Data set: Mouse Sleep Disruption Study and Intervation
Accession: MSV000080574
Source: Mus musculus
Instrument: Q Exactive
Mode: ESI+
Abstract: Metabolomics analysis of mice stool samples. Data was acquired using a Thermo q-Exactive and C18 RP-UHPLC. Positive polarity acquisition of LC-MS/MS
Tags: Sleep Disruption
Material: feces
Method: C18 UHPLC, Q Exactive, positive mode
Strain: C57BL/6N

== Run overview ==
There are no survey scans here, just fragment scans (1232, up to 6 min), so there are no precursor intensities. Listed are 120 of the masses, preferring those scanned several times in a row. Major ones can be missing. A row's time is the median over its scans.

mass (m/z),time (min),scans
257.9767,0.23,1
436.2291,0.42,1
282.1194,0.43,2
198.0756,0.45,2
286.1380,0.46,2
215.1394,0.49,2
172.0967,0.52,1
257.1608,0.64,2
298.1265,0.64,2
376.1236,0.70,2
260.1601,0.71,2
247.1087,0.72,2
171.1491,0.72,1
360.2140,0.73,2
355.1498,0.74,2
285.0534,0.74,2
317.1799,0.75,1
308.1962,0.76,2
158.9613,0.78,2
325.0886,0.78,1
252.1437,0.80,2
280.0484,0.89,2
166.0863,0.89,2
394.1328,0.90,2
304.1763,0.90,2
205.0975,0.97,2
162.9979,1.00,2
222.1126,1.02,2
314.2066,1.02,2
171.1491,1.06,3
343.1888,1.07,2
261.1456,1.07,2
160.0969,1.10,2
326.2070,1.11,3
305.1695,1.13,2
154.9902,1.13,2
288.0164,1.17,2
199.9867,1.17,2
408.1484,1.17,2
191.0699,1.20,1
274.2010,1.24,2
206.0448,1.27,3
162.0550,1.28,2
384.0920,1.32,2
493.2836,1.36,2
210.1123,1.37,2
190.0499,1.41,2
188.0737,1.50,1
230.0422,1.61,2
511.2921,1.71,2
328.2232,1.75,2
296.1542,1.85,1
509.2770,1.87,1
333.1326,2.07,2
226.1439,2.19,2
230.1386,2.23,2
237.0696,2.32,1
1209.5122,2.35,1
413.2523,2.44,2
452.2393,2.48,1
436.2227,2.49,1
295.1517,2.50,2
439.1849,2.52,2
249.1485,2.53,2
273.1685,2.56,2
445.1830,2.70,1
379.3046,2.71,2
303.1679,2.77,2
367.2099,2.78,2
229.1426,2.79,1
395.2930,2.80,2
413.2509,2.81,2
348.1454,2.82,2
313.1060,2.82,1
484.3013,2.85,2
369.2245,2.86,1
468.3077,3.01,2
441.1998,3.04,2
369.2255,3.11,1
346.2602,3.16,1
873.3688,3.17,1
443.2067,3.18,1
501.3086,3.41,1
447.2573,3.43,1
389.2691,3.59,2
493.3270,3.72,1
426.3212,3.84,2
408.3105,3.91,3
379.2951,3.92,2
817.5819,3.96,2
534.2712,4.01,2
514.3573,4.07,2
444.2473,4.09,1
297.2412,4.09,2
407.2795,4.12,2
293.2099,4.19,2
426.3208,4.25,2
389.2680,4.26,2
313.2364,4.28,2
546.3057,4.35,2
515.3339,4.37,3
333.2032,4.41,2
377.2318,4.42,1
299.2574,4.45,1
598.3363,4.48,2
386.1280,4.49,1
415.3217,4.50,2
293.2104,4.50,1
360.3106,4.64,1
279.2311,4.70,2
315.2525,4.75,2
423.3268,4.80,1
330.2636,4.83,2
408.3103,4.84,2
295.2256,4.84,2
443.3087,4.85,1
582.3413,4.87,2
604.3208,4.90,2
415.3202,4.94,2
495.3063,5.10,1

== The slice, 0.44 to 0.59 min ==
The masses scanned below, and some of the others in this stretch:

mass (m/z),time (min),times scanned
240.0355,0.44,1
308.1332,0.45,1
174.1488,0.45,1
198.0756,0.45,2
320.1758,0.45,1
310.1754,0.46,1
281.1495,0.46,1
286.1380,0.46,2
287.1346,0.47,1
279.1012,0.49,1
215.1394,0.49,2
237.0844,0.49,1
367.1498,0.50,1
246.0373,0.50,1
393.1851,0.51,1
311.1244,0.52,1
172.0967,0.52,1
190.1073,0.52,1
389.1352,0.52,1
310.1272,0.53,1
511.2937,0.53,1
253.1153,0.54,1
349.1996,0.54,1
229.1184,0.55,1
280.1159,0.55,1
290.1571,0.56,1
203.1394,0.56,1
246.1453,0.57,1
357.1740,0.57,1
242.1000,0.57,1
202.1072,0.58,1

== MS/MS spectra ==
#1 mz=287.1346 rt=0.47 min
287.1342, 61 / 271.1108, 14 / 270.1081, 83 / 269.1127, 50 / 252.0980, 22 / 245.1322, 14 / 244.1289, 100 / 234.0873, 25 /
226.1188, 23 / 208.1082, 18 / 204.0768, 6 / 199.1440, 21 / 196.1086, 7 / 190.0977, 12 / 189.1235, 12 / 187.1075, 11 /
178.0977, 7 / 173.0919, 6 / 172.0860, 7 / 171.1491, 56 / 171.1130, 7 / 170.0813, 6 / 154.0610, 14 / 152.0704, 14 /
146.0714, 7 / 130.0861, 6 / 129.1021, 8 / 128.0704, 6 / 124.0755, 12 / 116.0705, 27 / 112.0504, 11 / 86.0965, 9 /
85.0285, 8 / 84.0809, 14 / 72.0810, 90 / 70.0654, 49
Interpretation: Ion formula C11H19N4O5+; adduct and structure open.
Peak formulas, by exact mass: 287.1342: C11H19N4O5+ (precursor); 270.1081: C11H16N3O5+ (NH3 lost); 252.0980: C11H14N3O4+ (H2O + NH3 lost); 244.1289: C10H18N3O4+ (HNCO lost); 234.0873: C11H12N3O3+ (2 H2O + NH3 lost); 226.1188: C10H16N3O3+ (CH3NO2 lost); 208.1082: C10H14N3O2+ (CH5NO3 lost); 204.0768: C10H10N3O2+; 199.1440: C10H19N2O2+ (CN2O3 lost); 196.1086: C9H14N3O2+ (C2H5NO3 lost); 190.0977: C10H12N3O+; 189.1235: C8H17N2O3+ (C3H2N2O2 lost); 187.1075: C8H15N2O3+; 178.0977: C9H12N3O+; 173.0919: C7H13N2O3+; 172.0860: C10H10N3+; 171.1491: C9H19N2O+; 171.1130: C8H15N2O2+; 170.0813: C8H12NO3+; 154.0610: C6H8N3O2+; 152.0704: C8H10NO2+; 146.0714: C8H8N3+; 130.0861: C6H12NO2+; 129.1021: C6H13N2O+; 128.0704: C6H10NO2+; 124.0755: C7H10NO+; 116.0705: C5H10NO2+; 112.0504: C4H6N3O+; 86.0965: C5H12N+; 85.0285: C4H5O2+; 84.0809: C5H10N+; 72.0810: C4H10N+; 70.0654: C4H8N+

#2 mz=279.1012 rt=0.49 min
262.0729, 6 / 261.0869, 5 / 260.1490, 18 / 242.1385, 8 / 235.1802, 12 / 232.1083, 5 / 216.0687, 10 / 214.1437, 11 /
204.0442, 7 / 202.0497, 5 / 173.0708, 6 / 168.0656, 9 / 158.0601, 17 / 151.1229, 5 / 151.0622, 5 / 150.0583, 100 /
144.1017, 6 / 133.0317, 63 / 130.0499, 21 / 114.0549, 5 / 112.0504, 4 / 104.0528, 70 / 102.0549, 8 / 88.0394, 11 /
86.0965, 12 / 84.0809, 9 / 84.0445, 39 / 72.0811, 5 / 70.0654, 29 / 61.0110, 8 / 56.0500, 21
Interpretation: Level 3: C10H18N2O5S | [M+H]+ | gamma-Glutamylmethionine or isomer | CSCCC(NC(=O)CCC(N)C(=O)O)C(=O)O. Class: Organic acids and derivatives / Carboxylic acids and derivatives.
Peak formulas, by exact mass: 262.0729: C10H16NO5S+ (NH3 lost); 216.0687: C9H14NO3S+ (CH5NO2 lost); 168.0656: C8H10NO3+; 150.0583: C5H12NO2S+; 133.0317: C5H9O2S+; 130.0499: C5H8NO3+; 104.0528: C4H10NS+; 102.0549: C4H8NO2+; 84.0445: C4H6NO+; 61.0110: C2H5S+; 56.0500: C3H6N+

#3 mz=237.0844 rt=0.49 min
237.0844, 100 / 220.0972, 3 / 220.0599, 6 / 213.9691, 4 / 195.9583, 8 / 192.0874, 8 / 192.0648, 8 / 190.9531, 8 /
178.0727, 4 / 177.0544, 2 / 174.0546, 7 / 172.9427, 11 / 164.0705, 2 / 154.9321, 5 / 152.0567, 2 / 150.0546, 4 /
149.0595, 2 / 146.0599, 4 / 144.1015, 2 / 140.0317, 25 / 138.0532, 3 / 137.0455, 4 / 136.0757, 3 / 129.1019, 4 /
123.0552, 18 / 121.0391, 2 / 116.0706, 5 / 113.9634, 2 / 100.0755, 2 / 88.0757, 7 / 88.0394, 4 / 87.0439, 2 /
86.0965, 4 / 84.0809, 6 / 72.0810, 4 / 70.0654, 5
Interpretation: Ion formula probably C9H14N2NaO4+.
Peak formulas, by exact mass: 237.0844: C9H14N2NaO4+ (precursor); 178.0727: C9H10N2O2+•; 164.0705: C9H10NO2+; 150.0546: C8H8NO2+; 149.0595: C9H9O2+; 146.0599: C9H8NO+; 144.1015: C7H14NO2+ (C2NNaO2 lost); 140.0317: C4H7NNaO3+ (C5H7NO lost); 138.0532: C5H9NNaO2+ (C4H5NO2 lost); 136.0757: C8H10NO+; 129.1019: C6H13N2O+; 123.0552: C6H7N2O+; 121.0391: C6H5N2O+; 116.0706: C5H10NO2+; 100.0755: C5H10NO+; 88.0757: C4H10NO+; 88.0394: C3H6NO2+; 87.0439: C4H7O2+; 86.0965: C5H12N+; 84.0809: C5H10N+; 72.0810: C4H10N+; 70.0654: C4H8N+

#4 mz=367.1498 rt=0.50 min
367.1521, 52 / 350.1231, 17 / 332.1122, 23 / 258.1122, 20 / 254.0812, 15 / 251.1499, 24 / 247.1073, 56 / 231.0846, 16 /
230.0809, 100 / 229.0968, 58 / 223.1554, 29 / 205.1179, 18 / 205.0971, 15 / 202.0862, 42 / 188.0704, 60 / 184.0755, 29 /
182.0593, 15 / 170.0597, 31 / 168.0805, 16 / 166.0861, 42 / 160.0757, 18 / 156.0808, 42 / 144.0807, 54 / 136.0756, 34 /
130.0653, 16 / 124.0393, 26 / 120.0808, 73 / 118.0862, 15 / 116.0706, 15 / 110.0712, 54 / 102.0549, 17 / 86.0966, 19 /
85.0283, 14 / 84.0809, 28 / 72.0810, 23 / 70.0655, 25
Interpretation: [M+H]+ of C17H22N2O7; best candidate, uncertain: Tryptophan 2-C-mannoside, NC(Cc1c(C2OC(CO)C(O)C(O)C2O)[nH]c2ccccc12)C(=O)O.
Candidates for C17H22N2O7 [M+H]+, with the chance of each: Tryptophan 2-C-mannoside, NC(Cc1c(C2OC(CO)C(O)C(O)C2O)[nH]c2ccccc12)C(=O)O: 0.52; 1-beta-D-Glucopyranosyl-L-tryptophan, NC(Cc1cn(C2OC(CO)C(O)C(O)C2O)c2ccccc12)C(=O)O: 0.12; O=C(O)C1Cc2c([nH]c3ccccc23)C(C(O)C(O)C(O)C(O)CO)N1: 0.07; NC(Cc1c[nH]c2ccccc12)C(=O)OC1C(O)OC(CO)C(O)C1O: 0.03; not listed: 0.26
Peak formulas, by exact mass: 367.1521: C17H23N2O7+ (precursor); 350.1231: C17H20NO7+ (NH3 lost); 332.1122: C17H18NO6+ (H2O + NH3 lost); 258.1122: C15H16NO3+; 254.0812: C15H12NO3+; 247.1073: C13H15N2O3+; 230.0809: C13H12NO3+; 229.0968: C13H13N2O2+; 223.1554: C13H21NO2+•; 205.1179: C8H17N2O4+; 205.0971: C11H13N2O2+; 202.0862: C12H12NO2+; 188.0704: C11H10NO2+; 184.0755: C12H10NO+; 182.0593: C12H8NO+; 170.0597: C11H8NO+; 168.0805: C12H10N+; 166.0861: C9H12NO2+; 160.0757: C10H10NO+; 156.0808: C11H10N+; 144.0807: C10H10N+; 136.0756: C8H10NO+; 130.0653: C9H8N+; 124.0393: C6H6NO2+; 120.0808: C8H10N+; 118.0862: C5H12NO2+; 116.0706: C5H10NO2+; 102.0549: C4H8NO2+; 86.0966: C5H12N+; 85.0283: C4H5O2+; 84.0809: C5H10N+; 72.0810: C4H10N+; 70.0655: C4H8N+

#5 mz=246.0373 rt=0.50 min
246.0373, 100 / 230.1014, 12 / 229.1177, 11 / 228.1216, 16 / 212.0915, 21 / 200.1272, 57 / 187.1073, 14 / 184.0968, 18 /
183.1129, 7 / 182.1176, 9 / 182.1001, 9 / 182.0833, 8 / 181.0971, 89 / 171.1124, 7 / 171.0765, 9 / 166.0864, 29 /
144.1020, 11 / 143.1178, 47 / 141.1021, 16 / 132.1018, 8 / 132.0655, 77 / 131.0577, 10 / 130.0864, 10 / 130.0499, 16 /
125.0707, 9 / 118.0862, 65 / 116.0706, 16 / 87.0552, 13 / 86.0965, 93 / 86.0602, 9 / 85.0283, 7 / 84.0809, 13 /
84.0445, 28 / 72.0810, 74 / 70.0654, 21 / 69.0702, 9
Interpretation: Ion formula C10H9NNaO5+; adduct and structure open. Another ion of the same compound would help confirm this. Much of the strong signal is not assigned to this ion.

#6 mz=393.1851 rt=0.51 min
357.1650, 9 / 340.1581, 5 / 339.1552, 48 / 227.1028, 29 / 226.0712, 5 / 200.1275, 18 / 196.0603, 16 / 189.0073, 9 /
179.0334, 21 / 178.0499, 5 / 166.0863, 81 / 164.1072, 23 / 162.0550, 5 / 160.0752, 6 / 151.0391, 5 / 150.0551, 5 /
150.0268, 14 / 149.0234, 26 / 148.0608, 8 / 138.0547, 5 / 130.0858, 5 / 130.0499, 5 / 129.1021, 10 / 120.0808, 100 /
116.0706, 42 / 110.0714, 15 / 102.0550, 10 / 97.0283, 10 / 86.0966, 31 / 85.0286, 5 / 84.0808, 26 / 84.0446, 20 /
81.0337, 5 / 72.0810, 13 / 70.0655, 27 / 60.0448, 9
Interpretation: Ion formula probably C16H29N2O9+. This scan alone may not settle the call.
Peak formulas, by exact mass: 357.1650: C16H25N2O7+ (2 H2O lost); 339.1552: C16H23N2O6+ (3 H2O lost); 227.1028: C10H15N2O4+; 200.1275: C10H18NO3+; 196.0603: C9H10NO4+; 179.0334: C9H7O4+; 178.0499: C9H8NO3+; 166.0863: C9H12NO2+; 164.1072: C10H14NO+; 162.0550: C9H8NO2+; 160.0752: C10H10NO+; 151.0391: C8H7O3+; 150.0551: C8H8NO2+; 149.0234: C8H5O3+; 148.0608: C5H10NO4+; 138.0547: C7H8NO2+; 130.0858: C6H12NO2+; 130.0499: C5H8NO3+; 129.1021: C6H13N2O+; 120.0808: C8H10N+; 116.0706: C5H10NO2+; 102.0550: C4H8NO2+; 97.0283: C5H5O2+; 86.0966: C5H12N+; 85.0286: C4H5O2+; 84.0808: C5H10N+; 84.0446: C4H6NO+; 81.0337: C5H5O+; 72.0810: C4H10N+; 70.0655: C4H8N+; 60.0448: C2H6NO+

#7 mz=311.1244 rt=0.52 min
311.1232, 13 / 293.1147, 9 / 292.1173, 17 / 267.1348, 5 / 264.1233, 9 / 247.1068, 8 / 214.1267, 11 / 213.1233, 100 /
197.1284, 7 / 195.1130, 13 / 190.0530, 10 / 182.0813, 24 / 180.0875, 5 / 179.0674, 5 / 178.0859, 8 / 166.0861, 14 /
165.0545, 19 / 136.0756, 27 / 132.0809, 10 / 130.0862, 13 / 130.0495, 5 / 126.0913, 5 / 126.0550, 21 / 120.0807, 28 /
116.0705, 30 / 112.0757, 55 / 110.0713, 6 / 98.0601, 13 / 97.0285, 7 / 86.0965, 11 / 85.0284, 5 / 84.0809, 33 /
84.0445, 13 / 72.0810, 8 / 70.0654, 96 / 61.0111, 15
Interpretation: [M+H]+ of C14H18N2O6; a weak lead is Glutamyltyrosine, NC(CCC(=O)NC(Cc1ccc(O)cc1)C(=O)O)C(=O)O or something close to it. This scan alone may not settle the call.
Candidates for C14H18N2O6 [M+H]+, with the chance of each: Glutamyltyrosine, NC(CCC(=O)NC(Cc1ccc(O)cc1)C(=O)O)C(=O)O: 0.45; not listed: 0.55
Peak formulas, by exact mass: 311.1232: C14H19N2O6+ (precursor); 293.1147: C14H17N2O5+ (H2O lost); 267.1348: C13H19N2O4+ (CO2 lost); 247.1068: C13H15N2O3+ (CH2O2 + H2O lost); 213.1233: C10H17N2O3+ (C4H2O3 lost); 197.1284: C10H17N2O2+; 195.1130: C10H15N2O2+; 182.0813: C9H12NO3+; 180.0875: C6H14NO5+; 178.0859: C10H12NO2+; 166.0861: C9H12NO2+; 165.0545: C9H9O3+; 136.0756: C8H10NO+; 132.0809: C9H10N+; 130.0862: C6H12NO2+; 130.0495: C5H8NO3+; 126.0913: C7H12NO+; 126.0550: C6H8NO2+; 120.0807: C8H10N+; 116.0705: C5H10NO2+; 112.0757: C6H10NO+; 98.0601: C5H8NO+; 97.0285: C5H5O2+; 86.0965: C5H12N+; 85.0284: C4H5O2+; 84.0809: C5H10N+; 84.0445: C4H6NO+; 72.0810: C4H10N+; 70.0654: C4H8N+

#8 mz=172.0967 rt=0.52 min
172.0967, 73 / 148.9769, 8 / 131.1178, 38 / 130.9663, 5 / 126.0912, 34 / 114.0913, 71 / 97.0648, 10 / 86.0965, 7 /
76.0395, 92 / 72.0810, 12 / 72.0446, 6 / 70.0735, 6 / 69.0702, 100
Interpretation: Ion formula C8H14NO3+; adduct and structure open. Class: Carboxylic acids and derivatives.
Peak formulas, by exact mass: 172.0967: C8H14NO3+ (precursor); 126.0912: C7H12NO+ (CH2O2 lost); 114.0913: C6H12NO+ (C2H2O2 lost); 97.0648: C6H9O+ (C2H5NO2 lost); 86.0965: C5H12N+ (C3H2O3 lost); 76.0395: C2H6NO2+ (C6H8O lost); 72.0810: C4H10N+; 72.0446: C3H6NO+; 69.0702: C5H9+

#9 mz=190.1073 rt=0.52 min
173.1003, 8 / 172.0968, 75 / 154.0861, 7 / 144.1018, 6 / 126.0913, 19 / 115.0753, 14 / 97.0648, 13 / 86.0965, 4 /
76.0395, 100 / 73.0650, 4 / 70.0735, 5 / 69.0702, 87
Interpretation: Ion formula C8H16NO4+; adduct and structure open. Class: Carboxylic acids and derivatives.
Peak formulas, by exact mass: 172.0968: C8H14NO3+ (H2O lost); 154.0861: C8H12NO2+ (2 H2O lost); 144.1018: C7H14NO2+ (CH2O2 lost); 126.0913: C7H12NO+ (CH2O2 + H2O lost); 115.0753: C6H11O2+ (C2H5NO2 lost); 97.0648: C6H9O+ (C2H7NO3 lost); 86.0965: C5H12N+; 76.0395: C2H6NO2+; 73.0650: C4H9O+; 69.0702: C5H9+

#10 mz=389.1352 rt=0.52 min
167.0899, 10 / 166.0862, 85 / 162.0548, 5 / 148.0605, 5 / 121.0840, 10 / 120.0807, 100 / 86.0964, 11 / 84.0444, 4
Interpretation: Fragments with one fitting formula: 120.0807 C8H10N+, 86.0964 C5H12N+. Possible markers: 120.0807 (phenylalanine immonium).

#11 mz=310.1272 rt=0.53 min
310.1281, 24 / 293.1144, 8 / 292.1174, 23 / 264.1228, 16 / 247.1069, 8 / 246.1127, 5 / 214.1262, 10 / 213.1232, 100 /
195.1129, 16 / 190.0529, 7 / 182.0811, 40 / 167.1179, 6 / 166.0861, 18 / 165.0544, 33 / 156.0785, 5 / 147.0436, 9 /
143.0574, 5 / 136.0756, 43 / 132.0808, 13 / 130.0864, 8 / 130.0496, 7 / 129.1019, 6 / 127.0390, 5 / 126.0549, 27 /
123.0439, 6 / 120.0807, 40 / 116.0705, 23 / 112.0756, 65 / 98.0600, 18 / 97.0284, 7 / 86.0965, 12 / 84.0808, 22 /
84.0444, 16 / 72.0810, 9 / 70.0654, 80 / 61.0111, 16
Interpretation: Ion formula probably C15H20NO6+.
Peak formulas, by exact mass: 310.1281: C15H20NO6+ (precursor); 292.1174: C15H18NO5+ (H2O lost); 264.1228: C14H18NO4+ (CH2O2 lost); 246.1127: C14H16NO3+ (CH2O2 + H2O lost); 182.0811: C9H12NO3+; 166.0861: C9H12NO2+; 165.0544: C9H9O3+; 147.0436: C9H7O2+; 136.0756: C8H10NO+; 132.0808: C9H10N+; 130.0864: C6H12NO2+; 130.0496: C5H8NO3+; 127.0390: C6H7O3+; 126.0549: C6H8NO2+; 123.0439: C7H7O2+; 120.0807: C8H10N+; 116.0705: C5H10NO2+; 112.0756: C6H10NO+; 98.0600: C5H8NO+; 97.0284: C5H5O2+; 86.0965: C5H12N+; 84.0808: C5H10N+; 84.0444: C4H6NO+; 72.0810: C4H10N+; 70.0654: C4H8N+

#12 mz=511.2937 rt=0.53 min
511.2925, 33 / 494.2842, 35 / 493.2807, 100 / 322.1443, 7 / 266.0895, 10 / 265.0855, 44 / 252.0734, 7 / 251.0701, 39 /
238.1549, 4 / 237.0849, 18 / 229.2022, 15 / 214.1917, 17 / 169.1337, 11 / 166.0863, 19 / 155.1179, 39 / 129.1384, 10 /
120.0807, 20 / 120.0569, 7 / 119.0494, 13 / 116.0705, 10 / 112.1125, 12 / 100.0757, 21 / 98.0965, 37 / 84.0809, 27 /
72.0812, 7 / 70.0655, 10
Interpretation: C28H39N4O5+; most likely C28H38N4O5 as [M+H]+. No structure assigned.
Peak formulas, by exact mass: 511.2925: C28H39N4O5+ (precursor); 493.2807: C28H37N4O4+ (H2O lost); 322.1443: C20H20NO3+; 265.0855: C17H13O3+; 251.0701: C16H11O3+; 238.1549: C12H20N3O2+; 229.2022: C11H25N4O+; 214.1917: C11H24N3O+; 169.1337: C9H17N2O+; 166.0863: C9H12NO2+; 155.1179: C8H15N2O+; 129.1384: C7H17N2+; 120.0807: C8H10N+; 119.0494: C8H7O+; 116.0705: C5H10NO2+; 112.1125: C7H14N+; 100.0757: C5H10NO+; 98.0965: C6H12N+; 84.0809: C5H10N+; 72.0812: C4H10N+; 70.0655: C4H8N+

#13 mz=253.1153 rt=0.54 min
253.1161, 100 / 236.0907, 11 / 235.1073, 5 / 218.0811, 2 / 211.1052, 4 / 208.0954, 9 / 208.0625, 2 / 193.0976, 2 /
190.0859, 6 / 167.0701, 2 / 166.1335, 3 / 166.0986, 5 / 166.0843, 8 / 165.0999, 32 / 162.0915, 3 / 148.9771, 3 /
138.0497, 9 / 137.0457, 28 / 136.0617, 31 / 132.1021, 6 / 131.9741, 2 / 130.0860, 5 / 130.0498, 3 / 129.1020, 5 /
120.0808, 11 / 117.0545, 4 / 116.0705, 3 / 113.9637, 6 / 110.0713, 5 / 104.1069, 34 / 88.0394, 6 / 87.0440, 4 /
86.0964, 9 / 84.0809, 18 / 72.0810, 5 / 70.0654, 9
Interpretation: Ion formula probably C10H18N2NaO4+.
Candidates for C10H18N2O4 [M+Na]+, with the chance of each: N,N'-Diacetyl-lysine, CC(=O)NCCCCC(NC(C)=O)C(=O)O: 0.15; H-LYS(ALOC)-OH, C=CCOC(=O)NCCCCC(N)C(=O)O: 0.11; not listed: 0.74
Peak formulas, by exact mass: 253.1161: C10H18N2NaO4+ (precursor); 211.1052: C8H16N2NaO3+ (C2H2O lost); 208.0954: C9H15NNaO3+ (CH3NO lost); 193.0976: C10H13N2O2+; 167.0701: C9H11O3+; 166.0986: C10H14O2+•; 166.0843: C7H13NNaO2+ (C3H5NO2 lost); 165.0999: C7H14N2NaO+ (C3H4O3 lost); 162.0915: C10H12NO+; 132.1021: C6H14NO2+; 130.0860: C6H12NO2+; 130.0498: C5H8NO3+; 129.1020: C6H13N2O+; 120.0808: C8H10N+; 117.0545: C5H9O3+; 116.0705: C5H10NO2+; 104.1069: C5H14NO+; 88.0394: C3H6NO2+; 87.0440: C4H7O2+; 86.0964: C5H12N+; 84.0809: C5H10N+; 72.0810: C4H10N+; 70.0654: C4H8N+

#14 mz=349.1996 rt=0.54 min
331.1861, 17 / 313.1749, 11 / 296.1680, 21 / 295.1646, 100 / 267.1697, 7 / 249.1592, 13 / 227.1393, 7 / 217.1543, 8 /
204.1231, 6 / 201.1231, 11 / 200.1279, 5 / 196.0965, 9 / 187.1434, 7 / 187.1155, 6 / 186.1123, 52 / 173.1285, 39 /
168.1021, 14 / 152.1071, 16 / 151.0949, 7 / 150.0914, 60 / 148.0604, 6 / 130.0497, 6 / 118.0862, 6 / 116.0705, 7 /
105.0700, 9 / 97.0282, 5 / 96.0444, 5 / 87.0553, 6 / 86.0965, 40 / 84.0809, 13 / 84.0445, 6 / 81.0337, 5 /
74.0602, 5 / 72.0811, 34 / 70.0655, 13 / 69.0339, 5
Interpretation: Fragments with one fitting formula: 152.1071 C9H14NO+, 150.0914 C9H12NO+, 130.0497 C5H8NO3+, 118.0862 C5H12NO2+, 116.0705 C5H10NO2+, 105.0700 C8H9+, 87.0553 C3H7N2O+, 86.0965 C5H12N+, 84.0809 C5H10N+, 84.0445 C4H6NO+, 81.0337 C5H5O+, 74.0602 C3H8NO+, 72.0811 C4H10N+, 70.0655 C4H8N+. Possible markers: 86.0965 (leucine or isoleucine immonium). Tentative formulas, best first: C16H25N6O3+, score 0.14.

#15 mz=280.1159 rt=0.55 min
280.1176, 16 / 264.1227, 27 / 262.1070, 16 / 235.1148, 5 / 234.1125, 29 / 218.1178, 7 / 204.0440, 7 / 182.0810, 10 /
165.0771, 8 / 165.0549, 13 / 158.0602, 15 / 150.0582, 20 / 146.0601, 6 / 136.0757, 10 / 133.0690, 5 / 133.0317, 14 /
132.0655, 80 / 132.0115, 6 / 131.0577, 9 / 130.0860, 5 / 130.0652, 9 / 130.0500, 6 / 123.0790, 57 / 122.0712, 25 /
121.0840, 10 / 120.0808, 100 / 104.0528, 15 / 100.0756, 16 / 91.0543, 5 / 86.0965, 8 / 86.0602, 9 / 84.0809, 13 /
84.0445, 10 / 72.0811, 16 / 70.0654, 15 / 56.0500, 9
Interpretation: Ion formula probably C14H18NO5+.
Peak formulas, by exact mass: 280.1176: C14H18NO5+ (precursor); 262.1070: C14H16NO4+ (H2O lost); 234.1125: C13H16NO3+ (CH2O2 lost); 218.1178: C13H16NO2+ (CH2O3 lost); 182.0810: C9H12NO3+ (C5H6O2 lost); 165.0549: C9H9O3+; 158.0602: C10H8NO+; 146.0601: C9H8NO+; 136.0757: C8H10NO+; 132.0655: C5H10NO3+; 130.0860: C6H12NO2+; 130.0652: C9H8N+; 130.0500: C5H8NO3+; 120.0808: C8H10N+; 100.0756: C5H10NO+; 91.0543: C7H7+; 86.0965: C5H12N+; 86.0602: C4H8NO+; 84.0809: C5H10N+; 84.0445: C4H6NO+; 72.0811: C4H10N+; 70.0654: C4H8N+; 56.0500: C3H6N+

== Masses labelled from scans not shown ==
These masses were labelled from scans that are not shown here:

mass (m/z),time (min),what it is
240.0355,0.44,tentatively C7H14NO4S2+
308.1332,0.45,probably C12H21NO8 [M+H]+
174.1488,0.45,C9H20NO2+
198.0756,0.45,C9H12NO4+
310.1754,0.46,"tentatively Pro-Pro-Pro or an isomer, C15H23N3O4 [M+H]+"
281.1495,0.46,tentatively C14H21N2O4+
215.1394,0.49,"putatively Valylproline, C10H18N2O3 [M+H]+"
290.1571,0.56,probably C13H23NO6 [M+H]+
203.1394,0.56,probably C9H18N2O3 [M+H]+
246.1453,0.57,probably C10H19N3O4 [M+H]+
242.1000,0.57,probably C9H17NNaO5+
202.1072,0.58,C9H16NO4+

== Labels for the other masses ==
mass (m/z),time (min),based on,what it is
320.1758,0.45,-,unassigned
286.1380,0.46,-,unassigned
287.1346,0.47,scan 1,C11H19N4O5+
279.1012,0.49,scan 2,"tentatively gamma-Glutamylmethionine or an isomer, C10H18N2O5S [M+H]+"
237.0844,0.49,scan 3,tentatively C9H14N2NaO4+
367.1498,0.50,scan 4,"tentatively Tryptophan 2-C-mannoside, C17H22N2O7 [M+H]+"
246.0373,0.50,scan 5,probably C10H9NNaO5+ (the spectrum may be mixed)
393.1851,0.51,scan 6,tentatively C16H29N2O9+
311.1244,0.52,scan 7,"tentatively Glutamyltyrosine or an isomer, C14H18N2O6 [M+H]+"
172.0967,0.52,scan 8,C8H14NO3+
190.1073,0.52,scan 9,C8H16NO4+
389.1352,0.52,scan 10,unassigned
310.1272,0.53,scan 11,tentatively C15H20NO6+
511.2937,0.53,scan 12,probably C28H38N4O5 [M+H]+
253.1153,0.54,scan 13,tentatively C10H18N2NaO4+
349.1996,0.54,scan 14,unassigned
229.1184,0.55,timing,probably [M+H-NH3]+ of the molecule that gives 246.1453 (C10H19N3O4)
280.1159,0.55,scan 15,tentatively C14H18NO5+
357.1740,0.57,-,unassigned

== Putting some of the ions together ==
- At 0.57 min, 2 masses probably come from one molecule, C10H19N3O4: 246.1453 [M+H]+ and 229.1184 [M+H-NH3]+.